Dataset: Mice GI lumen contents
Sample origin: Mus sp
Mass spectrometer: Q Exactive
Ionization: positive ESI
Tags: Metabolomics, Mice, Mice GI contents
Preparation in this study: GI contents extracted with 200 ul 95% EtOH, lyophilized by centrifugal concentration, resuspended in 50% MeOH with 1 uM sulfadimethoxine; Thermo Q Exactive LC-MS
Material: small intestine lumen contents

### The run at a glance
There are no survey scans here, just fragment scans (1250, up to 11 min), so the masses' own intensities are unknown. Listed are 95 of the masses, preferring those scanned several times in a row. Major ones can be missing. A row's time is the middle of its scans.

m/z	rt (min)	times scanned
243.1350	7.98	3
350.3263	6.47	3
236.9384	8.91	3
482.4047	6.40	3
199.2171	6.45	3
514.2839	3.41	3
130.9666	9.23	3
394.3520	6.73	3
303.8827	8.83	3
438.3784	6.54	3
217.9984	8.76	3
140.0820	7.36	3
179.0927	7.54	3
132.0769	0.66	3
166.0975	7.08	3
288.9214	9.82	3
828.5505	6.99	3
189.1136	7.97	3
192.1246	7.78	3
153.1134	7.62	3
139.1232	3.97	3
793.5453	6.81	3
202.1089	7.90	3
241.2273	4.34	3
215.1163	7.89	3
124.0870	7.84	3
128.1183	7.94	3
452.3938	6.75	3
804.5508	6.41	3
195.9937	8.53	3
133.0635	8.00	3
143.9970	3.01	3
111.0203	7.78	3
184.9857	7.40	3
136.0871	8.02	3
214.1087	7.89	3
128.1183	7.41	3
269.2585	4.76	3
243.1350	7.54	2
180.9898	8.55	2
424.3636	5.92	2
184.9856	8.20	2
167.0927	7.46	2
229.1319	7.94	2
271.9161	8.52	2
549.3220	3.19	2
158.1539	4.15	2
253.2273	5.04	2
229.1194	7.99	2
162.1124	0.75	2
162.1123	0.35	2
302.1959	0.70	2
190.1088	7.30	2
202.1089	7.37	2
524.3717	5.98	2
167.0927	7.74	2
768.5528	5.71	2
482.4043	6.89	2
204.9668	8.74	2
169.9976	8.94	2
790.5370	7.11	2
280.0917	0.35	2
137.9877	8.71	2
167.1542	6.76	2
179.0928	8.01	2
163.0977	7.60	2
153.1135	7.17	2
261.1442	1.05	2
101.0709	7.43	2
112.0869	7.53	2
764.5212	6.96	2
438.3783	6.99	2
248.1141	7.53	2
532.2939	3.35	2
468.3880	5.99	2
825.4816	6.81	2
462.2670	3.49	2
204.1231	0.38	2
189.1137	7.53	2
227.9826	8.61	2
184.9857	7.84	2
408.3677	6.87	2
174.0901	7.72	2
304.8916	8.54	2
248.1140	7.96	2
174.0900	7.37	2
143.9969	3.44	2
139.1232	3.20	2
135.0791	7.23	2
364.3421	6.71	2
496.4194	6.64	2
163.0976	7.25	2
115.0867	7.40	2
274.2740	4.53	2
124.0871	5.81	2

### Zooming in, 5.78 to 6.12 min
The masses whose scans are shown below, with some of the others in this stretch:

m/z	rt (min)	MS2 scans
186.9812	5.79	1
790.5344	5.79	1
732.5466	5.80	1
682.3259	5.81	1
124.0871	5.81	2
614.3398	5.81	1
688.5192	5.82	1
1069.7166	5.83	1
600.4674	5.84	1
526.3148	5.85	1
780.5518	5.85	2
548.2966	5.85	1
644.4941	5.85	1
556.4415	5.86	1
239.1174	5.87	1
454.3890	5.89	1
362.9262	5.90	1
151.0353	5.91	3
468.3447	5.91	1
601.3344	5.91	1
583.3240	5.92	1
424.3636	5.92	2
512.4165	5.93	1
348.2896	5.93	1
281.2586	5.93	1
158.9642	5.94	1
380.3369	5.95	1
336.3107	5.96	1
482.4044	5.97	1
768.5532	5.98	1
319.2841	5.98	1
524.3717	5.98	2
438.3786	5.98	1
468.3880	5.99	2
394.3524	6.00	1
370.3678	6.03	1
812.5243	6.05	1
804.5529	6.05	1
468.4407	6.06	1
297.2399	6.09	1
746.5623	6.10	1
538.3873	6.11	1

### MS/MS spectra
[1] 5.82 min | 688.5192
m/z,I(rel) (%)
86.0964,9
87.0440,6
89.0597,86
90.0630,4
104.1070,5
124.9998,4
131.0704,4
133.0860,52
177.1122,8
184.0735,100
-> By mass alone: 133.0860 C6H13O3+, 89.0597 C4H9O2+, 87.0440 C4H7O2+, 86.0964 C5H12N+.

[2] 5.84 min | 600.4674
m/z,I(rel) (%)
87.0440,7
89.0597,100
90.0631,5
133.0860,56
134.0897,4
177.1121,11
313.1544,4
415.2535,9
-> [M+NH4]+ of C30H62O10; probably Polidocanol, CCCCCCCCCCCCOCCOCCOCCOCCOCCOCCOCCOCCOCCO or a near isomer. Class: Organooxygen compounds.
Fragment ions: m/z 87.0440 C4H7O2+; m/z 89.0597 C4H9O2+; m/z 133.0860 C6H13O3+; m/z 177.1121 C8H17O4+; m/z 415.2535 C18H39O10+

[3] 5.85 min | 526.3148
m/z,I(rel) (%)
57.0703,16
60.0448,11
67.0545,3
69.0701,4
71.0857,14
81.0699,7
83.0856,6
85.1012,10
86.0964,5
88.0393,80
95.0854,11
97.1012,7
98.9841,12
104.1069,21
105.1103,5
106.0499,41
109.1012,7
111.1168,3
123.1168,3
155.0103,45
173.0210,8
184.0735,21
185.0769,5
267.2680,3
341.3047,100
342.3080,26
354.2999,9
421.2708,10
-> Tentatively the lipid LPS 18:0 (C24H48NO9P, [M+H]+).
Fragment ions: m/z 57.0703 C4H9+; m/z 60.0448 C2H6NO+; m/z 71.0857 C5H11+; m/z 81.0699 C6H9+; m/z 83.0856 C6H11+; m/z 85.1012 C6H13+; m/z 86.0964 C5H12N+; m/z 88.0393 C3H6NO2+; m/z 95.0854 C7H11+; m/z 97.1012 C7H13+; m/z 98.9841 H4O4P+; m/z 104.1069 C5H14NO+; m/z 106.0499 C3H8NO3+; m/z 109.1012 C8H13+; m/z 155.0103 C3H8O5P+; m/z 173.0210 C3H10O6P+; m/z 184.0735 C5H15NO4P+; m/z 341.3047 C21H41O3+; m/z 354.2999 C21H40NO3+; m/z 421.2708 C21H42O6P+

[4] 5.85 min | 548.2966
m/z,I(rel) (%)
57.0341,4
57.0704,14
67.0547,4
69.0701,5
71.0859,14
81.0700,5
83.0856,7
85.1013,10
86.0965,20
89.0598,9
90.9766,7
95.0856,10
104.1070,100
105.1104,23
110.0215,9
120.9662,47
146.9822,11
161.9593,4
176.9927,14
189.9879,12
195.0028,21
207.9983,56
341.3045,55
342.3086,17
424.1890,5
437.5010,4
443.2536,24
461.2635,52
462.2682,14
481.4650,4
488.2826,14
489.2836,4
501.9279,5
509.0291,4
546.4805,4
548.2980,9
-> Comes out with scan 3, and the two masses fit one molecule, C24H48NO9P, as [M+H]+ there and [M+Na]+ here. Tentatively the lipid LPS 18:0 (C24H48NO9P, [M+Na]+).
Fragment ions: m/z 57.0341 C3H5O+; m/z 57.0704 C4H9+; m/z 67.0547 C5H7+; m/z 69.0701 C5H9+; m/z 71.0859 C5H11+; m/z 81.0700 C6H9+; m/z 83.0856 C6H11+; m/z 85.1013 C6H13+; m/z 86.0965 C5H12N+; m/z 89.0598 C4H9O2+; m/z 95.0856 C7H11+; m/z 104.1070 C5H14NO+; m/z 110.0215 C3H5NNaO2+; m/z 146.9822 C2H5NaO4P+; m/z 176.9927 C3H7NaO5P+; m/z 189.9879 C3H6NNaO5P+; m/z 195.0028 C3H9NaO6P+; m/z 207.9983 C3H8NNaO6P+; m/z 341.3045 C21H41O3+; m/z 443.2536 C21H41NaO6P+; m/z 461.2635 C21H43NaO7P+ (loss of C3H5NO2); m/z 548.2980 C24H48NNaO9P+ (precursor)

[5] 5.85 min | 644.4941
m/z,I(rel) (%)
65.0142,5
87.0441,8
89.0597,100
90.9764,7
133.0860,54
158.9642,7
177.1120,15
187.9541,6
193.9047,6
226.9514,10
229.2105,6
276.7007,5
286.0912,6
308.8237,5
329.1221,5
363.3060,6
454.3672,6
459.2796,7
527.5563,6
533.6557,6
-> Tentatively CCCCCCCCCCCCOCCOCCOCCOCCOCCOCCOCCOCCOCCOCCO or a related isomer (C32H66O11, [M+NH4]+). Class: Organooxygen compounds. A better scan would help confirm this.
Fragment ions: m/z 87.0441 C4H7O2+; m/z 89.0597 C4H9O2+; m/z 133.0860 C6H13O3+; m/z 177.1120 C8H17O4+; m/z 459.2796 C20H43O11+

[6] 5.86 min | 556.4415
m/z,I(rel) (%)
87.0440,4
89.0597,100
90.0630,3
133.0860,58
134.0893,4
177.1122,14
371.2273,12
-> [M+NH4]+ of C28H58O9; probably Octaethylene glycol monododecyl ether, CCCCCCCCCCCCOCCOCCOCCOCCOCCOCCOCCOCCO or a near isomer. Class: Organooxygen compounds.
Fragment ions: m/z 89.0597 C4H9O2+; m/z 133.0860 C6H13O3+; m/z 177.1122 C8H17O4+; m/z 371.2273 C16H35O9+

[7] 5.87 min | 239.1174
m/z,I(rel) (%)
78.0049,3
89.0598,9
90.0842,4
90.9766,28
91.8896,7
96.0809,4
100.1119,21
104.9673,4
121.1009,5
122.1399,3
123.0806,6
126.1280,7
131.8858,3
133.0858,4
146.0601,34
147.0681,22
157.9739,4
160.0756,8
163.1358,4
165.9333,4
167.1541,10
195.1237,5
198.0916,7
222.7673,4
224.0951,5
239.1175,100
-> Tentative composition C15H15N2O+. A better scan would help confirm this.

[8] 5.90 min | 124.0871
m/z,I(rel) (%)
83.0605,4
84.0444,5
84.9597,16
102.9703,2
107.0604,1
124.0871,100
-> Ion formula C6H10N3+; adduct and structure open. A better scan would help confirm this.

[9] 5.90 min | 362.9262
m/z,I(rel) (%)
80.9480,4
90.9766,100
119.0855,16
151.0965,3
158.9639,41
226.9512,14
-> Reads as salt cluster ion.

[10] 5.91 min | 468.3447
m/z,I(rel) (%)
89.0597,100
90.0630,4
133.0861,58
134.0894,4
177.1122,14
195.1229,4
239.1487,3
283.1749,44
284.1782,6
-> Ion formula C23H51NO6P+; adduct and structure open. Class: Glycerophospholipids. A better scan would help confirm this.

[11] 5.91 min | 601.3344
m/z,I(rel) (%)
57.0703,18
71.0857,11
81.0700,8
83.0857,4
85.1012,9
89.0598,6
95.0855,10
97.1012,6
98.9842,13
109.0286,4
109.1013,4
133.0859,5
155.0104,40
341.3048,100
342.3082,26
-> Probably LPI 18:0, C27H53O12P, as [M+H]+.
Fragment ions: m/z 57.0703 C4H9+; m/z 71.0857 C5H11+; m/z 81.0700 C6H9+; m/z 85.1012 C6H13+; m/z 89.0598 C4H9O2+; m/z 95.0855 C7H11+; m/z 97.1012 C7H13+; m/z 98.9842 H4O4P+; m/z 109.1013 C8H13+; m/z 133.0859 C6H13O3+; m/z 155.0104 C3H8O5P+; m/z 341.3048 C21H41O3+

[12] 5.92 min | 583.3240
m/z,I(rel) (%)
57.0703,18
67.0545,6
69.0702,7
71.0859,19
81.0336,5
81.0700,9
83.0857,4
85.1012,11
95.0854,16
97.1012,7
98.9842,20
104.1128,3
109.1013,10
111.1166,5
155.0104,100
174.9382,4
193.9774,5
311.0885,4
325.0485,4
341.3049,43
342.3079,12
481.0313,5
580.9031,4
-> Appears at about the same time as scan 11, and together they fit one molecule, C27H53O12P, as [M+H]+ there and [M+H-H2O]+ here. Probably LPI 18:0, C27H53O12P, as [M+H-H2O]+.
Fragment ions: m/z 57.0703 C4H9+; m/z 67.0545 C5H7+; m/z 69.0702 C5H9+; m/z 71.0859 C5H11+; m/z 81.0336 C5H5O+; m/z 81.0700 C6H9+; m/z 83.0857 C6H11+; m/z 85.1012 C6H13+; m/z 95.0854 C7H11+; m/z 97.1012 C7H13+; m/z 98.9842 H4O4P+; m/z 109.1013 C8H13+; m/z 111.1166 C8H15+; m/z 155.0104 C3H8O5P+; m/z 311.0885 C11H20O8P+; m/z 341.3049 C21H41O3+

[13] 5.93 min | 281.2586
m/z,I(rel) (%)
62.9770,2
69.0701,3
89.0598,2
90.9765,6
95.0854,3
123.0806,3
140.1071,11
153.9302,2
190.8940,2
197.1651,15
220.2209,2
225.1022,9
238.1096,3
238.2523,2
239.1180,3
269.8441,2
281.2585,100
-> Likely formula C17H32N2O ([M+H]+, ion C17H33N2O+). A better scan would help confirm this.
Fragment ions: m/z 69.0701 C5H9+; m/z 95.0854 C7H11+; m/z 123.0806 C8H11O+; m/z 140.1071 C8H14NO+; m/z 197.1651 C11H21N2O+ (loss of C6H12); m/z 238.2523 C16H32N+ (loss of HNCO); m/z 281.2585 C17H33N2O+ (precursor)

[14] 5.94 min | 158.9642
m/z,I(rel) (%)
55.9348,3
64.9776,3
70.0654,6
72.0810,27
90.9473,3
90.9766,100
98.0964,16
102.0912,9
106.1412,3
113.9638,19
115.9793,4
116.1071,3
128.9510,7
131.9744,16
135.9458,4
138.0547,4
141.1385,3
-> Reads as salt cluster ion. A better scan would help confirm this.

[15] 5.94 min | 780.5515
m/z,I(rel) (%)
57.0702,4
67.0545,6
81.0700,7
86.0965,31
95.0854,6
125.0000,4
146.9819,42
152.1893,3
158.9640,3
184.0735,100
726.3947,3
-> Tentatively the lipid PC 36:5 (C44H78NO8P, [M+H]+).
Fragment ions: m/z 57.0702 C4H9+; m/z 67.0545 C5H7+; m/z 81.0700 C6H9+; m/z 86.0965 C5H12N+; m/z 95.0854 C7H11+; m/z 184.0735 C5H15NO4P+

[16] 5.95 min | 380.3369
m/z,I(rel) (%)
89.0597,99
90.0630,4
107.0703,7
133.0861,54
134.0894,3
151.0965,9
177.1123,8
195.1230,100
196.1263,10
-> Tentatively 3,6,9,12-Tetraoxatetracosan-1-ol, CCCCCCCCCCCCOCCOCCOCCOCCO or a related isomer (C20H42O5, [M+NH4]+). Class: Organooxygen compounds.
Fragment ions: m/z 107.0703 C4H11O3+; m/z 151.0965 C6H15O4+; m/z 195.1230 C8H19O5+

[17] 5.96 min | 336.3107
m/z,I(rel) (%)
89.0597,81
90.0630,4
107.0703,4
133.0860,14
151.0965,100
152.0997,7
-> [M+NH4]+ of C18H38O4; probably Triethylene Glycol Monododecyl Ether, CCCCCCCCCCCCOCCOCCOCCO or a near isomer. Class: Organooxygen compounds.
Fragment ions: m/z 151.0965 C6H15O4+

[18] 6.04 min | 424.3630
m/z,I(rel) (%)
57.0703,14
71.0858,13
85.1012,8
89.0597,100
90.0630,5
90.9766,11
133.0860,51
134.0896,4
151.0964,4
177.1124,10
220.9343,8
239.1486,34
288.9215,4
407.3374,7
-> Tentatively Laureth-5, CCCCCCCCCCCCOCCOCCOCCOCCOCCO or a related isomer (C22H46O6, [M+NH4]+). Class: Organooxygen compounds.
Fragment ions: m/z 57.0703 C4H9+; m/z 71.0858 C5H11+; m/z 85.1012 C6H13+; m/z 239.1486 C10H23O6+; m/z 407.3374 C22H47O6+ (loss of NH3)

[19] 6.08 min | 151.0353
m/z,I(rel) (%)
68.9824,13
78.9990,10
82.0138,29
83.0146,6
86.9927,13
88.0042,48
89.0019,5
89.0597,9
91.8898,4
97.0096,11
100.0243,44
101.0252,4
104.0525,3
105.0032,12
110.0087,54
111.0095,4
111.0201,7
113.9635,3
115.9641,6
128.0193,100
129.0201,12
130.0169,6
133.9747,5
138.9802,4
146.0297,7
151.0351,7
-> Likely magnesium adduct ion: MgC5H7N2O2+. A better scan would help confirm this.

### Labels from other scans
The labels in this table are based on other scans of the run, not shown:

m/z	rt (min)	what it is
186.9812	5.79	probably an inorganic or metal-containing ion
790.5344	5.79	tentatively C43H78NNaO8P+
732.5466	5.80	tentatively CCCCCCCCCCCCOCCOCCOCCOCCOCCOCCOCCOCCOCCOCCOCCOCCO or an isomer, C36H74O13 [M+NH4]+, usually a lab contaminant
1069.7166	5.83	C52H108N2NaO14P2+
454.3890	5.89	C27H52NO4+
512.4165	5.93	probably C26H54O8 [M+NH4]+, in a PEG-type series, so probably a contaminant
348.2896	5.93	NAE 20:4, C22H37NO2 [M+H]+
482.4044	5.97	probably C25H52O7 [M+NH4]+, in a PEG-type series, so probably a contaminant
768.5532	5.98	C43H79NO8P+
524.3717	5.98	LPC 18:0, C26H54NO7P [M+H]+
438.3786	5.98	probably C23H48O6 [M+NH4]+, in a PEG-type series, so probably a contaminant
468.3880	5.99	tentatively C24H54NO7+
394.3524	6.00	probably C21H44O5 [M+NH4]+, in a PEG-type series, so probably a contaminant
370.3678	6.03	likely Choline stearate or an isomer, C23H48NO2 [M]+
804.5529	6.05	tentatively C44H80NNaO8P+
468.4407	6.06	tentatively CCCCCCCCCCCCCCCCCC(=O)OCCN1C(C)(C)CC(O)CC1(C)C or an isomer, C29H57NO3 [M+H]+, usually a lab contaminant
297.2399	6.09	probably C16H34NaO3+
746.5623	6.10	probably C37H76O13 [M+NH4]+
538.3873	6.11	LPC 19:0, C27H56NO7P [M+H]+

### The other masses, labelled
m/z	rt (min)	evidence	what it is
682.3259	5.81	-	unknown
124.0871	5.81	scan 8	probably C6H10N3+
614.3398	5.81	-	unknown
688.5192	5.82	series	likely a PEG-type polymer or detergent, in a series with steps of C2H4O
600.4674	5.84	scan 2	likely Polidocanol or an isomer, C30H62O10 [M+NH4]+, usually a lab contaminant
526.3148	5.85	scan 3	tentatively LPS 18:0, C24H48NO9P [M+H]+
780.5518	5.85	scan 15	tentatively PC 36:5, C44H78NO8P [M+H]+
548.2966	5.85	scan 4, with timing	probably [M+Na]+ of the molecule that gives 526.3148 (tentatively LPS 18:0)
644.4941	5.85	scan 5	tentatively CCCCCCCCCCCCOCCOCCOCCOCCOCCOCCOCCOCCOCCOCCO or an isomer, C32H66O11 [M+NH4]+, usually a lab contaminant
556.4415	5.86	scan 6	likely Octaethylene glycol monododecyl ether or an isomer, C28H58O9 [M+NH4]+, usually a lab contaminant
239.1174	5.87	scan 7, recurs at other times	tentatively C15H15N2O+ (perhaps background, or a peak's tail)
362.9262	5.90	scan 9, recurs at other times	probably a salt cluster ion (perhaps background, or a peak's tail)
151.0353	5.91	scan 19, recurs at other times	probably a magnesium adduct ion (perhaps background, or a peak's tail)
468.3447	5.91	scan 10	probably C23H51NO6P+
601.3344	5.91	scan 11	likely LPI 18:0, C27H53O12P [M+H]+
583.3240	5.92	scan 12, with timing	probably [M+H-H2O]+ of the molecule that gives 601.3344 (likely LPI 18:0)
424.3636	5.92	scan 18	tentatively Laureth-5 or an isomer, C22H46O6 [M+NH4]+, usually a lab contaminant
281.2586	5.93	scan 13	probably C17H32N2O [M+H]+
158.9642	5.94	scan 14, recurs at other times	probably a salt cluster ion (perhaps background, or a peak's tail)
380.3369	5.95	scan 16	tentatively 3,6,9,12-Tetraoxatetracosan-1-ol or an isomer, C20H42O5 [M+NH4]+, usually a lab contaminant
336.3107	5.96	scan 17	likely Triethylene Glycol Monododecyl Ether or an isomer, C18H38O4 [M+NH4]+, usually a lab contaminant
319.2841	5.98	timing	probably [M+H]+ of the molecule that gives 336.3107 (likely Triethylene Glycol Monododecyl Ether or an isomer), usually a lab contaminant
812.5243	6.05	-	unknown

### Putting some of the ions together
- At 5.85 min, 2 masses probably come from one molecule, tentatively LPS 18:0 (C24H48NO9P): 526.3148 [M+H]+ and 548.2966 [M+Na]+.
- At 5.91 min, 2 masses probably come from one molecule, likely LPI 18:0 (C27H53O12P): 601.3344 [M+H]+ and 583.3240 [M+H-H2O]+.
- At 5.96 min, 2 masses probably come from one molecule, likely Triethylene Glycol Monododecyl Ether or an isomer (C18H38O4), usually a lab contaminant: 336.3107 [M+NH4]+ and 319.2841 [M+H]+.